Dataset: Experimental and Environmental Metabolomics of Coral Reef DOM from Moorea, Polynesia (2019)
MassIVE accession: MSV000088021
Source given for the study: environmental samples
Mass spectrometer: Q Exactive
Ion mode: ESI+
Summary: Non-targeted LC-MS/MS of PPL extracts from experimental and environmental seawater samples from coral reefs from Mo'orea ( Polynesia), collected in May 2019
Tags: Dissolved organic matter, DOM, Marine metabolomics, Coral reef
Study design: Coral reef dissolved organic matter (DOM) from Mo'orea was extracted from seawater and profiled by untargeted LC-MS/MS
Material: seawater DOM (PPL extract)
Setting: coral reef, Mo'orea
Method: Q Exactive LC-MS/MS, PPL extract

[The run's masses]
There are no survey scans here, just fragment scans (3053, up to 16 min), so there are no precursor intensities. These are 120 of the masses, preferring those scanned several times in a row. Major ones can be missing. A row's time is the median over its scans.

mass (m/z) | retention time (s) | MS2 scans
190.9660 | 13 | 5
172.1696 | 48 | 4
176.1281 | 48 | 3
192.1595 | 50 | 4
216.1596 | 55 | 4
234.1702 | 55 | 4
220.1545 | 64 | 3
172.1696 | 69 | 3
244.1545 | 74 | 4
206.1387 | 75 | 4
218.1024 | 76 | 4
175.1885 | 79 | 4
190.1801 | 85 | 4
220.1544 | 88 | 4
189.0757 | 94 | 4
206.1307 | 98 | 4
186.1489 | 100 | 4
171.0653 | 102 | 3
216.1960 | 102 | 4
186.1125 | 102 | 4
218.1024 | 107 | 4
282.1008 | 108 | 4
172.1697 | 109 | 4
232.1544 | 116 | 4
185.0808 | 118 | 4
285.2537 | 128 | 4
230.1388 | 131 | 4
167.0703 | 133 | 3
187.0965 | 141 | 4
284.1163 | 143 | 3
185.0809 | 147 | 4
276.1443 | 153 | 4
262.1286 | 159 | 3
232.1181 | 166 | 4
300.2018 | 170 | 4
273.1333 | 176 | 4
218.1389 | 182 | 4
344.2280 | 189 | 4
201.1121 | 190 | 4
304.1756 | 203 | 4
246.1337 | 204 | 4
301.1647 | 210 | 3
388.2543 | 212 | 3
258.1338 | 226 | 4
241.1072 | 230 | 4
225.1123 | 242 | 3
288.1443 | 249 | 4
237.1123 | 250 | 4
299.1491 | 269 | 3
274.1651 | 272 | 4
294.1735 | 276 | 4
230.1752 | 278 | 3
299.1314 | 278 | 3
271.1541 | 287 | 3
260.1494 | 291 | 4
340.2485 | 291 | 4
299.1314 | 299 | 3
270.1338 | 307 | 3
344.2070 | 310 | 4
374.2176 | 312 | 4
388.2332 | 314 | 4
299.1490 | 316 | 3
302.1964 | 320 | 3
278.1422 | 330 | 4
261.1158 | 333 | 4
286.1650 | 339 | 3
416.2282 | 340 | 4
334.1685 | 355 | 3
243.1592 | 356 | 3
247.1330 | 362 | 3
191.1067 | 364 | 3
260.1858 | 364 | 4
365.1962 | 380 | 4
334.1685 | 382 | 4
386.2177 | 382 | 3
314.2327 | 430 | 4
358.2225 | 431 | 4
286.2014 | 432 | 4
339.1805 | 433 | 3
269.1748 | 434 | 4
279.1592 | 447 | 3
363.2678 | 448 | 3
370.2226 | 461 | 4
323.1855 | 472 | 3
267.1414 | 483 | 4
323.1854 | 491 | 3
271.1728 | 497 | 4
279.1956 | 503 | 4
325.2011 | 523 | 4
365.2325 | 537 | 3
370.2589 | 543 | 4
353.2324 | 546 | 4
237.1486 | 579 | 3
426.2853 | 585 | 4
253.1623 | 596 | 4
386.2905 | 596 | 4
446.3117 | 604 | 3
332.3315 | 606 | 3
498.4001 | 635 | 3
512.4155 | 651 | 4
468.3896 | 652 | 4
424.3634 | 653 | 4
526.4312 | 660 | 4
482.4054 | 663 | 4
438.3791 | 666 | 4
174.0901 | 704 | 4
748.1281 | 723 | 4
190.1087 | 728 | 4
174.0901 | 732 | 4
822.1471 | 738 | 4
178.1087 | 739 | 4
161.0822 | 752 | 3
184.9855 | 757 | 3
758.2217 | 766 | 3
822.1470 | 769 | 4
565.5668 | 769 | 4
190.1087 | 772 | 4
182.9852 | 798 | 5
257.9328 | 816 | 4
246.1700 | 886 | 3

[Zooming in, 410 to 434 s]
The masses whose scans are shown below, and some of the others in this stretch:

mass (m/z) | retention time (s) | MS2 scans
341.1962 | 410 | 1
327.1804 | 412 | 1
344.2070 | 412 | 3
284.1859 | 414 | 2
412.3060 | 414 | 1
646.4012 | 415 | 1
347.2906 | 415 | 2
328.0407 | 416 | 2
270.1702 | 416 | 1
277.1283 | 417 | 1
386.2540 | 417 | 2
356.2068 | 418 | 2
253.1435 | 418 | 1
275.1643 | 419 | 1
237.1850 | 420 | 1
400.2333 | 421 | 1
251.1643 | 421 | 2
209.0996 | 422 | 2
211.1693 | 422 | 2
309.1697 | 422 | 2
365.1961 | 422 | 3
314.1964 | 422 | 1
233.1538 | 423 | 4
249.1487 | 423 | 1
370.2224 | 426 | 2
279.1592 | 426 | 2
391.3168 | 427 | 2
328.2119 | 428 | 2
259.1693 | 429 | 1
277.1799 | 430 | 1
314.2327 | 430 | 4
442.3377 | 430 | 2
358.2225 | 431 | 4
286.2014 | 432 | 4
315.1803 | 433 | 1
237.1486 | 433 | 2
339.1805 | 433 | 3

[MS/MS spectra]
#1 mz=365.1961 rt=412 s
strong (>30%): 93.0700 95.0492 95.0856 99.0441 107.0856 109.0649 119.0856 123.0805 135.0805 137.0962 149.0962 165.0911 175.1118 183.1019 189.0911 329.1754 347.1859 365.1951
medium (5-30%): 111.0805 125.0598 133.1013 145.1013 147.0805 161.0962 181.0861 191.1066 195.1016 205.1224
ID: Ion formula C20H29O6+; adduct and structure open. Confidence 0.99.
Peak assignments: 365.1951 = precursor | 347.1859 = C20H27O5+ loss of H2O | 329.1754 = C20H25O4+ loss of 2 H2O | 205.1224 = C13H17O2+ | 195.1016 = C11H15O3+ | 191.1066 = C12H15O2+ | 189.0911 = C12H13O2+ | 183.1019 = C10H15O3+ | 181.0861 = C10H13O3+ | 175.1118 = C12H15O+ | 165.0911 = C10H13O2+ | 161.0962 = C11H13O+ | 147.0805 = C10H11O+ | 145.1013 = C11H13+ | 137.0962 = C9H13O+ | 125.0598 = C7H9O2+ | 119.0856 = C9H11+ | 111.0805 = C7H11O+ | 109.0649 = C7H9O+ | 107.0856 = C8H11+ | 99.0441 = C5H7O2+ | 95.0856 = C7H11+ | 95.0492 = C6H7O+ | 93.0700 = C7H9+

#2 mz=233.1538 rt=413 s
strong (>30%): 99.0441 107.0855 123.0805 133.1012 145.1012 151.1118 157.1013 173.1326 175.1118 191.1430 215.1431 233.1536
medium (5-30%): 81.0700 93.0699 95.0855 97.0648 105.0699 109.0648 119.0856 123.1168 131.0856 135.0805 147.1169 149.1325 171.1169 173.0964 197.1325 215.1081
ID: Ion formula C15H21O2+; adduct and structure open. Confidence 1.00.
Peak assignments: 233.1536 = precursor | 215.1431 = C15H19O+ loss of H2O | 197.1325 = C15H17+ loss of 2 H2O | 191.1430 = C13H19O+ loss of C2H2O | 175.1118 = C12H15O+ loss of C3H6O | 173.1326 = C13H17+ loss of C2H4O2 | 173.0964 = C12H13O+ loss of C3H8O | 171.1169 = C13H15+ loss of C2H6O2 | 157.1013 = C12H13+ loss of C3H8O2 | 151.1118 = C10H15O+ loss of C5H6O | 149.1325 = C11H17+ loss of C4H4O2 | 147.1169 = C11H15+ loss of C4H6O2 | 145.1012 = C11H13+ loss of C4H8O2 | 131.0856 = C10H11+ | 123.1168 = C9H15+ | 119.0856 = C9H11+ | 109.0648 = C7H9O+ | 107.0855 = C8H11+ | 105.0699 = C8H9+ | 99.0441 = C5H7O2+ | 97.0648 = C6H9O+ | 95.0855 = C7H11+ | 93.0699 = C7H9+ | 81.0700 = C6H9+

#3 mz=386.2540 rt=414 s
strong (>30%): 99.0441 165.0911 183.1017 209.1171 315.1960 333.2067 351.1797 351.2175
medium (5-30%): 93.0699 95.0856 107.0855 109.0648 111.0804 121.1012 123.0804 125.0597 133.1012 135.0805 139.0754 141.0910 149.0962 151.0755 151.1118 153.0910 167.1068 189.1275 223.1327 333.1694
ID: Likely formula C20H32O6 ([M+NH4]+, ion C20H36NO6+). Confidence 0.99.
Peak assignments: 351.2175 = C20H31O5+ loss of H2O + NH3 | 333.2067 = C20H29O4+ loss of 2 H2O + NH3 | 315.1960 = C20H27O3+ | 223.1327 = C13H19O3+ | 209.1171 = C12H17O3+ | 189.1275 = C13H17O+ | 183.1017 = C10H15O3+ | 167.1068 = C10H15O2+ | 165.0911 = C10H13O2+ | 153.0910 = C9H13O2+ | 151.1118 = C10H15O+ | 151.0755 = C9H11O2+ | 141.0910 = C8H13O2+ | 139.0754 = C8H11O2+ | 125.0597 = C7H9O2+ | 111.0804 = C7H11O+ | 109.0648 = C7H9O+ | 107.0855 = C8H11+ | 99.0441 = C5H7O2+ | 95.0856 = C7H11+ | 93.0699 = C7H9+

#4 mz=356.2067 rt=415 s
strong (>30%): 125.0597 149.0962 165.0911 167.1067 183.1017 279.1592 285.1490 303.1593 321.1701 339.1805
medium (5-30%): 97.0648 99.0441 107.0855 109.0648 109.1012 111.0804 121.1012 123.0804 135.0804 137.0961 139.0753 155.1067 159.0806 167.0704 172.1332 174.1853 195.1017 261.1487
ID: Ion formula C18H30NO6+; adduct and structure open. Confidence 1.00.
Peak assignments: 339.1805 = C18H27O6+ loss of NH3 | 321.1701 = C18H25O5+ loss of H2O + NH3 | 303.1593 = C18H23O4+ loss of 2 H2O + NH3 | 285.1490 = C18H21O3+ | 279.1592 = C16H23O4+ loss of C2H7NO2 | 261.1487 = C16H21O3+ | 195.1017 = C11H15O3+ | 183.1017 = C10H15O3+ | 174.1853 = C10H24NO+ | 172.1332 = C9H18NO2+ | 167.1067 = C10H15O2+ | 167.0704 = C9H11O3+ | 165.0911 = C10H13O2+ | 159.0806 = C11H11O+ | 155.1067 = C9H15O2+ | 139.0753 = C8H11O2+ | 137.0961 = C9H13O+ | 125.0597 = C7H9O2+ | 111.0804 = C7H11O+ | 109.1012 = C8H13+ | 109.0648 = C7H9O+ | 107.0855 = C8H11+ | 99.0441 = C5H7O2+ | 97.0648 = C6H9O+

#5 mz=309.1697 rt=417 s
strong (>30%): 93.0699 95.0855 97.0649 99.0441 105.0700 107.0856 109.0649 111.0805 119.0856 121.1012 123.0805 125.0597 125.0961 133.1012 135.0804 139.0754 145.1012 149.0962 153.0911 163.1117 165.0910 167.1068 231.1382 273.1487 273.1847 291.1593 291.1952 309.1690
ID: Ion formula C17H25O5+; adduct and structure open. Confidence 1.00.
Peak assignments: 309.1690 = precursor | 291.1593 = C17H23O4+ loss of H2O | 273.1487 = C17H21O3+ loss of 2 H2O | 231.1382 = C15H19O2+ loss of C2H6O3 | 167.1068 = C10H15O2+ | 165.0910 = C10H13O2+ | 163.1117 = C11H15O+ | 153.0911 = C9H13O2+ | 145.1012 = C11H13+ | 139.0754 = C8H11O2+ | 125.0961 = C8H13O+ | 125.0597 = C7H9O2+ | 119.0856 = C9H11+ | 111.0805 = C7H11O+ | 109.0649 = C7H9O+ | 107.0856 = C8H11+ | 105.0700 = C8H9+ | 99.0441 = C5H7O2+ | 97.0649 = C6H9O+ | 95.0855 = C7H11+ | 93.0699 = C7H9+

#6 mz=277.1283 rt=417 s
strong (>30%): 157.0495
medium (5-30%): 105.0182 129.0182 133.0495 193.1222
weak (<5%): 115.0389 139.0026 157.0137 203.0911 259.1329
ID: [M+H]+, C12H20O7, CCOC(=O)CC(O)(CC(=O)OCC)C(=O)OCC, Triethyl citrate [level 2]. Compound class: Organic acids and derivatives > Carboxylic acids and derivatives.
Peak assignments: 203.0911 = C9H15O5+ loss of C3H6O2 | 157.0495 = C7H9O4+ | 133.0495 = C5H9O4+ | 129.0182 = C5H5O4+ | 115.0389 = C5H7O3+ | 105.0182 = C3H5O4+

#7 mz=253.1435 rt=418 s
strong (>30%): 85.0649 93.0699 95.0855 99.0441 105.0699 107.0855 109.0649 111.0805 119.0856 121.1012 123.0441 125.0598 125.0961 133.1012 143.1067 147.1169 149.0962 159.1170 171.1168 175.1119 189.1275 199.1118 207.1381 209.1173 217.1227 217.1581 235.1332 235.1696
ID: Ion formula C14H21O4+; adduct and structure open. Confidence 1.00.
Peak assignments: 235.1332 = C14H19O3+ loss of H2O | 217.1227 = C14H17O2+ loss of 2 H2O | 209.1173 = C12H17O3+ loss of C2H4O | 207.1381 = C13H19O2+ loss of CH2O2 | 199.1118 = C14H15O+ loss of 3 H2O | 189.1275 = C13H17O+ loss of CH2O2 + H2O | 175.1119 = C12H15O+ loss of C2H6O3 | 171.1168 = C13H15+ | 159.1170 = C12H15+ loss of C2H6O4 | 147.1169 = C11H15+ | 143.1067 = C8H15O2+ | 125.0961 = C8H13O+ | 125.0598 = C7H9O2+ | 123.0441 = C7H7O2+ | 119.0856 = C9H11+ | 111.0805 = C7H11O+ | 109.0649 = C7H9O+ | 107.0855 = C8H11+ | 105.0699 = C8H9+ | 99.0441 = C5H7O2+ | 95.0855 = C7H11+ | 93.0699 = C7H9+ | 85.0649 = C5H9O+

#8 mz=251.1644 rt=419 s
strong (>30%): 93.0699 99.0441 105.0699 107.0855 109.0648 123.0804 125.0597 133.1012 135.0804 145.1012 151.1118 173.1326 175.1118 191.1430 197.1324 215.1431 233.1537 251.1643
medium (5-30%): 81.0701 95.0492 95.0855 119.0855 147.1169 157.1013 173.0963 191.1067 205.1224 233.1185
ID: Ion formula C15H23O3+; adduct and structure open. Confidence 1.00.
Peak assignments: 251.1643 = precursor | 233.1537 = C15H21O2+ loss of H2O | 215.1431 = C15H19O+ loss of 2 H2O | 205.1224 = C13H17O2+ loss of C2H6O | 197.1324 = C15H17+ loss of 3 H2O | 191.1430 = C13H19O+ loss of C2H4O2 | 191.1067 = C12H15O2+ loss of C3H8O | 175.1118 = C12H15O+ loss of C3H8O2 | 173.1326 = C13H17+ loss of C2H6O3 | 173.0963 = C12H13O+ | 157.1013 = C12H13+ | 151.1118 = C10H15O+ | 147.1169 = C11H15+ | 145.1012 = C11H13+ | 125.0597 = C7H9O2+ | 119.0855 = C9H11+ | 109.0648 = C7H9O+ | 107.0855 = C8H11+ | 105.0699 = C8H9+ | 99.0441 = C5H7O2+ | 95.0855 = C7H11+ | 95.0492 = C6H7O+ | 93.0699 = C7H9+ | 81.0701 = C6H9+

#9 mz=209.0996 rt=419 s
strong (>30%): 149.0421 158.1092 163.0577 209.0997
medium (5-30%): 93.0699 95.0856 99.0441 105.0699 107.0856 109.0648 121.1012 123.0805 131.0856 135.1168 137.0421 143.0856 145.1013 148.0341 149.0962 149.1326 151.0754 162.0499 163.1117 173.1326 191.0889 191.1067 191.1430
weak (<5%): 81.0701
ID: Likely formula C12H16OS ([M+H]+, ion C12H17OS+). Confidence 0.70.
Peak assignments: 209.0997 = precursor | 191.0889 = C12H15S+ loss of H2O | 163.1117 = C11H15O+ loss of CH2S | 163.0577 = C10H11S+ loss of C2H6O | 162.0499 = C10H10S+• | 158.1092 = C12H14+• | 149.1326 = C11H17+ loss of COS | 149.0421 = C9H9S+ loss of C3H8O | 145.1013 = C11H13+ loss of CH4OS | 143.0856 = C11H11+ | 137.0421 = C8H9S+ loss of C4H8O | 135.1168 = C10H15+ loss of C2H2OS | 131.0856 = C10H11+ loss of C2H6OS | 109.0648 = C7H9O+ | 107.0856 = C8H11+ | 105.0699 = C8H9+ | 95.0856 = C7H11+ | 93.0699 = C7H9+ | 81.0701 = C6H9+

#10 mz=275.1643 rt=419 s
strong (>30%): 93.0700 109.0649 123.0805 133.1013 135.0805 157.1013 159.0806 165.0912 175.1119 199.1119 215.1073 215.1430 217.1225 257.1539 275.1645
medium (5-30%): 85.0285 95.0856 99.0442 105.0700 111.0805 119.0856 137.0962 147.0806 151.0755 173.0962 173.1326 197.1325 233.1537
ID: Ion formula C17H23O3+; adduct and structure open. Confidence 1.00.
Peak assignments: 275.1645 = precursor | 257.1539 = C17H21O2+ loss of H2O | 233.1537 = C15H21O2+ loss of C2H2O | 217.1225 = C14H17O2+ loss of C3H6O | 215.1430 = C15H19O+ loss of C2H4O2 | 215.1073 = C14H15O2+ loss of C3H8O | 199.1119 = C14H15O+ loss of C3H8O2 | 197.1325 = C15H17+ loss of C2H6O3 | 175.1119 = C12H15O+ | 173.1326 = C13H17+ | 173.0962 = C12H13O+ | 165.0912 = C10H13O2+ | 159.0806 = C11H11O+ | 157.1013 = C12H13+ | 151.0755 = C9H11O2+ | 147.0806 = C10H11O+ | 137.0962 = C9H13O+ | 119.0856 = C9H11+ | 111.0805 = C7H11O+ | 109.0649 = C7H9O+ | 105.0700 = C8H9+ | 99.0442 = C5H7O2+ | 95.0856 = C7H11+ | 93.0700 = C7H9+ | 85.0285 = C4H5O2+

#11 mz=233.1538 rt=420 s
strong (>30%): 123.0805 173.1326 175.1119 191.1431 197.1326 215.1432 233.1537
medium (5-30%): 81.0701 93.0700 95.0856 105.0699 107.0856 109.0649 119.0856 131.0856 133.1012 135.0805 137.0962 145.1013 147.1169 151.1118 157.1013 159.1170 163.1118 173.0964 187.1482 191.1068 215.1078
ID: Ion formula C15H21O2+; adduct and structure open. Confidence 1.00.
Peak assignments: 233.1537 = precursor | 215.1432 = C15H19O+ loss of H2O | 197.1326 = C15H17+ loss of 2 H2O | 191.1431 = C13H19O+ loss of C2H2O | 191.1068 = C12H15O2+ loss of C3H6 | 187.1482 = C14H19+ loss of CH2O2 | 175.1119 = C12H15O+ loss of C3H6O | 173.1326 = C13H17+ loss of C2H4O2 | 173.0964 = C12H13O+ loss of C3H8O | 163.1118 = C11H15O+ loss of C4H6O | 159.1170 = C12H15+ loss of C3H6O2 | 157.1013 = C12H13+ loss of C3H8O2 | 151.1118 = C10H15O+ loss of C5H6O | 147.1169 = C11H15+ loss of C4H6O2 | 145.1013 = C11H13+ loss of C4H8O2 | 137.0962 = C9H13O+ loss of C6H8O | 131.0856 = C10H11+ | 119.0856 = C9H11+ | 109.0649 = C7H9O+ | 107.0856 = C8H11+ | 105.0699 = C8H9+ | 95.0856 = C7H11+ | 93.0700 = C7H9+ | 81.0701 = C6H9+

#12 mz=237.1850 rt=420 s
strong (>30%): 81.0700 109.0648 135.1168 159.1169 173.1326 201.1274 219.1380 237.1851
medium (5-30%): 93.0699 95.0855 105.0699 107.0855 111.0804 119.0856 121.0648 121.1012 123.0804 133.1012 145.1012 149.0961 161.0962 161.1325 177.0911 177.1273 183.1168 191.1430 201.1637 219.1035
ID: Likely formula C15H24O2 ([M+H]+, ion C15H25O2+). Confidence 0.82.
Peak assignments: 237.1851 = precursor | 201.1637 = C15H21+ loss of 2 H2O | 191.1430 = C13H19O+ loss of C2H6O | 177.1273 = C12H17O+ loss of C3H8O | 173.1326 = C13H17+ | 161.1325 = C12H17+ loss of C3H8O2 | 159.1169 = C12H15+ | 135.1168 = C10H15+ | 121.0648 = C8H9O+ | 119.0856 = C9H11+ | 111.0804 = C7H11O+ | 109.0648 = C7H9O+ | 107.0855 = C8H11+ | 105.0699 = C8H9+ | 95.0855 = C7H11+ | 93.0699 = C7H9+ | 81.0700 = C6H9+

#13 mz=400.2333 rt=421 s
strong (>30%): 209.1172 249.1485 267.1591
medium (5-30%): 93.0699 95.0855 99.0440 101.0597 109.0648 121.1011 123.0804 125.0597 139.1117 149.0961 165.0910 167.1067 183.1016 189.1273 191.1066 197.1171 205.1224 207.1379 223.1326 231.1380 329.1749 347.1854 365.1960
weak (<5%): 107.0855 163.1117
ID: Likely formula C20H30O7 ([M+NH4]+, ion C20H34NO7+). Confidence 0.99.
Peak assignments: 365.1960 = C20H29O6+ loss of H2O + NH3 | 347.1854 = C20H27O5+ loss of 2 H2O + NH3 | 329.1749 = C20H25O4+ | 267.1591 = C15H23O4+ | 249.1485 = C15H21O3+ | 223.1326 = C13H19O3+ | 209.1172 = C12H17O3+ | 207.1379 = C13H19O2+ | 205.1224 = C13H17O2+ | 197.1171 = C11H17O3+ | 191.1066 = C12H15O2+ | 189.1273 = C13H17O+ | 183.1016 = C10H15O3+ | 167.1067 = C10H15O2+ | 165.0910 = C10H13O2+ | 163.1117 = C11H15O+ | 139.1117 = C9H15O+ | 125.0597 = C7H9O2+ | 109.0648 = C7H9O+ | 107.0855 = C8H11+ | 101.0597 = C5H9O2+ | 99.0440 = C5H7O2+ | 95.0855 = C7H11+ | 93.0699 = C7H9+

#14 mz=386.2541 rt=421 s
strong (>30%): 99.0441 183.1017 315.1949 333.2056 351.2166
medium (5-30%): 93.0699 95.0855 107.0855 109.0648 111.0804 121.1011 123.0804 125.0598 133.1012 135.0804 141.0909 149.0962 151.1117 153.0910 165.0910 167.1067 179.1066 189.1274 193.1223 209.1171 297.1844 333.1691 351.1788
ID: Likely formula C20H32O6 ([M+NH4]+, ion C20H36NO6+). Confidence 0.98.
Peak assignments: 351.2166 = C20H31O5+ loss of H2O + NH3 | 333.2056 = C20H29O4+ loss of 2 H2O + NH3 | 315.1949 = C20H27O3+ | 297.1844 = C20H25O2+ | 209.1171 = C12H17O3+ | 193.1223 = C12H17O2+ | 189.1274 = C13H17O+ | 183.1017 = C10H15O3+ | 179.1066 = C11H15O2+ | 167.1067 = C10H15O2+ | 165.0910 = C10H13O2+ | 153.0910 = C9H13O2+ | 151.1117 = C10H15O+ | 141.0909 = C8H13O2+ | 125.0598 = C7H9O2+ | 111.0804 = C7H11O+ | 109.0648 = C7H9O+ | 107.0855 = C8H11+ | 99.0441 = C5H7O2+ | 95.0855 = C7H11+ | 93.0699 = C7H9+

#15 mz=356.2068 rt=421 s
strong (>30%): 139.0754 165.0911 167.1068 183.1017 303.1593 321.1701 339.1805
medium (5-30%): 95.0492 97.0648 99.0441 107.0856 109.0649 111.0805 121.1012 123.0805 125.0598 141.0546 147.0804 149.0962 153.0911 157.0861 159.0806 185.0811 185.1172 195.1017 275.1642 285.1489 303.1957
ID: Likely formula C18H26O6 ([M+NH4]+, ion C18H30NO6+). Confidence 0.97.
Peak assignments: 339.1805 = C18H27O6+ loss of NH3 | 321.1701 = C18H25O5+ loss of H2O + NH3 | 303.1593 = C18H23O4+ loss of 2 H2O + NH3 | 285.1489 = C18H21O3+ | 275.1642 = C17H23O3+ | 195.1017 = C11H15O3+ | 185.1172 = C10H17O3+ | 185.0811 = C9H13O4+ | 183.1017 = C10H15O3+ | 167.1068 = C10H15O2+ | 165.0911 = C10H13O2+ | 159.0806 = C11H11O+ | 157.0861 = C8H13O3+ | 153.0911 = C9H13O2+ | 147.0804 = C10H11O+ | 141.0546 = C7H9O3+ | 139.0754 = C8H11O2+ | 125.0598 = C7H9O2+ | 111.0805 = C7H11O+ | 109.0649 = C7H9O+ | 107.0856 = C8H11+ | 99.0441 = C5H7O2+ | 97.0648 = C6H9O+ | 95.0492 = C6H7O+

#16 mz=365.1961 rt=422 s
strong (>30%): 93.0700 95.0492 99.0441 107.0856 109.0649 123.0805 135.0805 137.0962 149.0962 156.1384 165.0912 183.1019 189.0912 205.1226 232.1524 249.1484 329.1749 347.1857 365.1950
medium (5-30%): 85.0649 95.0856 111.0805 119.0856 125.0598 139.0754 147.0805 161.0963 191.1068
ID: Ion formula C20H29O6+; adduct and structure open. Confidence 0.99.
Peak assignments: 365.1950 = precursor | 347.1857 = C20H27O5+ loss of H2O | 329.1749 = C20H25O4+ loss of 2 H2O | 249.1484 = C15H21O3+ | 205.1226 = C13H17O2+ | 191.1068 = C12H15O2+ | 189.0912 = C12H13O2+ | 183.1019 = C10H15O3+ | 165.0912 = C10H13O2+ | 161.0963 = C11H13O+ | 147.0805 = C10H11O+ | 139.0754 = C8H11O2+ | 137.0962 = C9H13O+ | 125.0598 = C7H9O2+ | 119.0856 = C9H11+ | 111.0805 = C7H11O+ | 109.0649 = C7H9O+ | 107.0856 = C8H11+ | 99.0441 = C5H7O2+ | 95.0856 = C7H11+ | 95.0492 = C6H7O+ | 93.0700 = C7H9+ | 85.0649 = C5H9O+

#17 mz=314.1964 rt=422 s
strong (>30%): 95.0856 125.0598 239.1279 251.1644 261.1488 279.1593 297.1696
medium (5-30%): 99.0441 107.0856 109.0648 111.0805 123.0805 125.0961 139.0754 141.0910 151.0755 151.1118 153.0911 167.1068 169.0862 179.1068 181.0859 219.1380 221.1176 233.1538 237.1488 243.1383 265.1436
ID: Likely formula C16H24O5 ([M+NH4]+, ion C16H28NO5+). Confidence 0.99.
Ranked candidates for C16H24O5 [M+NH4]+: CCC1CC2CC(=O)OC3OC4(C)CCC(C1C)C23OO4 0.06 | hexadecane-2,5,8,11,14-pentone, CCC(=O)CCC(=O)CCC(=O)CCC(=O)CCC(C)=O 0.06 | 10-(3,6-dioxoheptyl)oxecane-2,7-dione, CC(=O)CCC(=O)CCC1CCC(=O)CCCCC(=O)O1 0.04 | CCCC12CCC3C(C)CCC4CC(=O)OC(O1)C43OO2 0.04 | not listed 0.80
Peak assignments: 297.1696 = C16H25O5+ loss of NH3 | 279.1593 = C16H23O4+ loss of H2O + NH3 | 265.1436 = C15H21O4+ | 261.1488 = C16H21O3+ loss of 2 H2O + NH3 | 251.1644 = C15H23O3+ loss of CH5NO2 | 243.1383 = C16H19O2+ | 239.1279 = C13H19O4+ loss of C3H9NO | 237.1488 = C14H21O3+ loss of C2H7NO2 | 233.1538 = C15H21O2+ | 221.1176 = C13H17O3+ | 219.1380 = C14H19O2+ | 181.0859 = C10H13O3+ | 179.1068 = C11H15O2+ | 169.0862 = C9H13O3+ | 167.1068 = C10H15O2+ | 153.0911 = C9H13O2+ | 151.1118 = C10H15O+ | 151.0755 = C9H11O2+ | 141.0910 = C8H13O2+ | 139.0754 = C8H11O2+ | 125.0961 = C8H13O+ | 125.0598 = C7H9O2+ | 111.0805 = C7H11O+ | 109.0648 = C7H9O+ | 107.0856 = C8H11+ | 99.0441 = C5H7O2+ | 95.0856 = C7H11+

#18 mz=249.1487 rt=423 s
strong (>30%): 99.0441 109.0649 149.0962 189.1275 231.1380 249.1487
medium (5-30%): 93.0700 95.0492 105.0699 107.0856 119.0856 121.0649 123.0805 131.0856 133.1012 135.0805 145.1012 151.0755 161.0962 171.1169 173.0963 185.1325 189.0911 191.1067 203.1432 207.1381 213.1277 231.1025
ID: Ion formula C15H21O3+; adduct and structure open. Confidence 1.00. Class: Prenol lipids.
Peak assignments: 249.1487 = precursor | 231.1380 = C15H19O2+ loss of H2O | 213.1277 = C15H17O+ loss of 2 H2O | 207.1381 = C13H19O2+ loss of C2H2O | 203.1432 = C14H19O+ loss of CH2O2 | 191.1067 = C12H15O2+ loss of C3H6O | 189.1275 = C13H17O+ loss of C2H4O2 | 189.0911 = C12H13O2+ loss of C3H8O | 185.1325 = C14H17+ loss of CH2O2 + H2O | 173.0963 = C12H13O+ loss of C3H8O2 | 171.1169 = C13H15+ loss of C2H6O3 | 161.0962 = C11H13O+ loss of C4H8O2 | 151.0755 = C9H11O2+ loss of C6H10O | 145.1012 = C11H13+ | 131.0856 = C10H11+ | 121.0649 = C8H9O+ | 119.0856 = C9H11+ | 109.0649 = C7H9O+ | 107.0856 = C8H11+ | 105.0699 = C8H9+ | 99.0441 = C5H7O2+ | 95.0492 = C6H7O+ | 93.0700 = C7H9+

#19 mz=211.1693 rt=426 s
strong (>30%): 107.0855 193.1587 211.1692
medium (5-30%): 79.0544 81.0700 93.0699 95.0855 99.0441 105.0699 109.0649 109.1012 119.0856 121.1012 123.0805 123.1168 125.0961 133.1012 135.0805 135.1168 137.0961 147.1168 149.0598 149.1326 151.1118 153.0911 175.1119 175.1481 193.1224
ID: Likely formula C13H22O2 ([M+H]+, ion C13H23O2+). Confidence 0.82.
Peak assignments: 211.1692 = precursor | 193.1587 = C13H21O+ loss of H2O | 175.1481 = C13H19+ loss of 2 H2O | 153.0911 = C9H13O2+ loss of C4H10 | 151.1118 = C10H15O+ loss of C3H8O | 149.1326 = C11H17+ loss of C2H6O2 | 147.1168 = C11H15+ | 137.0961 = C9H13O+ loss of C4H10O | 135.1168 = C10H15+ loss of C3H8O2 | 125.0961 = C8H13O+ loss of C5H10O | 123.1168 = C9H15+ loss of C4H8O2 | 109.1012 = C8H13+ | 109.0649 = C7H9O+ | 107.0855 = C8H11+ | 105.0699 = C8H9+ | 99.0441 = C5H7O2+ | 95.0855 = C7H11+ | 93.0699 = C7H9+ | 81.0700 = C6H9+ | 79.0544 = C6H7+

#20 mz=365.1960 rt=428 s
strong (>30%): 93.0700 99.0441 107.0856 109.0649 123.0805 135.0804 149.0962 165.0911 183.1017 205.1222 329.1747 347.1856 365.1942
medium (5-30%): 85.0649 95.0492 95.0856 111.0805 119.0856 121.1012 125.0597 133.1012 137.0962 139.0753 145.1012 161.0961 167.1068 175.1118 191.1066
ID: Ion formula C20H29O6+; adduct and structure open. Confidence 0.98.
Peak assignments: 365.1942 = precursor | 347.1856 = C20H27O5+ loss of H2O | 329.1747 = C20H25O4+ loss of 2 H2O | 205.1222 = C13H17O2+ | 191.1066 = C12H15O2+ | 183.1017 = C10H15O3+ | 175.1118 = C12H15O+ | 167.1068 = C10H15O2+ | 165.0911 = C10H13O2+ | 161.0961 = C11H13O+ | 145.1012 = C11H13+ | 139.0753 = C8H11O2+ | 137.0962 = C9H13O+ | 125.0597 = C7H9O2+ | 119.0856 = C9H11+ | 111.0805 = C7H11O+ | 109.0649 = C7H9O+ | 107.0856 = C8H11+ | 99.0441 = C5H7O2+ | 95.0856 = C7H11+ | 95.0492 = C6H7O+ | 93.0700 = C7H9+ | 85.0649 = C5H9O+

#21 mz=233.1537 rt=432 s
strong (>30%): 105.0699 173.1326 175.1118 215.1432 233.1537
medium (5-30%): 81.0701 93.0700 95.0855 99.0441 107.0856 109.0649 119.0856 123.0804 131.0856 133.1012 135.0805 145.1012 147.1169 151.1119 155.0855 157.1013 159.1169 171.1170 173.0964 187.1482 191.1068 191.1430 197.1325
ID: Ion formula C15H21O2+; adduct and structure open. Confidence 1.00.
Peak assignments: 233.1537 = precursor | 215.1432 = C15H19O+ loss of H2O | 197.1325 = C15H17+ loss of 2 H2O | 191.1430 = C13H19O+ loss of C2H2O | 191.1068 = C12H15O2+ loss of C3H6 | 187.1482 = C14H19+ loss of CH2O2 | 175.1118 = C12H15O+ loss of C3H6O | 173.1326 = C13H17+ loss of C2H4O2 | 173.0964 = C12H13O+ loss of C3H8O | 171.1170 = C13H15+ loss of C2H6O2 | 159.1169 = C12H15+ loss of C3H6O2 | 157.1013 = C12H13+ loss of C3H8O2 | 155.0855 = C12H11+ | 151.1119 = C10H15O+ loss of C5H6O | 147.1169 = C11H15+ loss of C4H6O2 | 145.1012 = C11H13+ loss of C4H8O2 | 131.0856 = C10H11+ | 119.0856 = C9H11+ | 109.0649 = C7H9O+ | 107.0856 = C8H11+ | 105.0699 = C8H9+ | 99.0441 = C5H7O2+ | 95.0855 = C7H11+ | 93.0700 = C7H9+ | 81.0701 = C6H9+

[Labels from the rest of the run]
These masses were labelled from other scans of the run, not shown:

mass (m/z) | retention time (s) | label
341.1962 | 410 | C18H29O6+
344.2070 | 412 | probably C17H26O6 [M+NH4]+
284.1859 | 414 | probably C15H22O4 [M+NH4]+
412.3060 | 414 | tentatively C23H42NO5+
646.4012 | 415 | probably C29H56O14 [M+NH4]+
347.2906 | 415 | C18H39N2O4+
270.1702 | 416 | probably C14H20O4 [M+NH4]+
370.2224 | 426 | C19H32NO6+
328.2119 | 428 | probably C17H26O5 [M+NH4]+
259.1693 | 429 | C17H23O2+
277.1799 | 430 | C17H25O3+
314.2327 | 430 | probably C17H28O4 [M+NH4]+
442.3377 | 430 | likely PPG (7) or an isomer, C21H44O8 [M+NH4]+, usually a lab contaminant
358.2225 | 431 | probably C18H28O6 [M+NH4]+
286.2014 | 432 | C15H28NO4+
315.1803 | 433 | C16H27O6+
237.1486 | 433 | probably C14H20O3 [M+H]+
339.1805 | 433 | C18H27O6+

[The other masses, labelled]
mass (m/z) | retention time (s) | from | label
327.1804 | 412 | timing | probably [M+H]+ of the molecule that gives 344.2070 (C17H26O6)
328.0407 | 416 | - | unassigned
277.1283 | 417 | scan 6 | putatively Triethyl citrate, C12H20O7 [M+H]+, usually a lab contaminant
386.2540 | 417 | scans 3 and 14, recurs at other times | probably C20H32O6 [M+NH4]+ (perhaps background, or a peak's tail)
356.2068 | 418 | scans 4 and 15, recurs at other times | probably C18H26O6 [M+NH4]+ (perhaps background, or a peak's tail)
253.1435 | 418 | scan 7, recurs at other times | C14H21O4+ (perhaps background, or a peak's tail)
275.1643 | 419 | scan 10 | C17H23O3+
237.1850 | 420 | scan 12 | probably C15H24O2 [M+H]+
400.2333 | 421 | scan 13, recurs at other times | probably C20H30O7 [M+NH4]+ (perhaps background, or a peak's tail)
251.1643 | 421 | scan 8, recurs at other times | C15H23O3+ (perhaps background, or a peak's tail)
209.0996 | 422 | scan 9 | probably C12H16OS [M+H]+
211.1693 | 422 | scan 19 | probably C13H22O2 [M+H]+
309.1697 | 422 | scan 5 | C17H25O5+
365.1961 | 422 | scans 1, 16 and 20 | C20H29O6+
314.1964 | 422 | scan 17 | probably C16H24O5 [M+NH4]+
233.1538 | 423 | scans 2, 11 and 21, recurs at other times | C15H21O2+ (perhaps background, or a peak's tail)
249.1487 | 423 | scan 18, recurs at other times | C15H21O3+ (perhaps background, or a peak's tail)
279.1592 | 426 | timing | probably [M+H-H2O]+ of the molecule that gives 314.1964 (C16H24O5)
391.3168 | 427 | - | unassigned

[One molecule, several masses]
- At 412 s, 2 masses probably come from one molecule, C17H26O6: 344.2070 [M+NH4]+ and 327.1804 [M+H]+.
- At 422 s, 2 masses probably come from one molecule, C16H24O5: 314.1964 [M+NH4]+ and 279.1592 [M+H-H2O]+.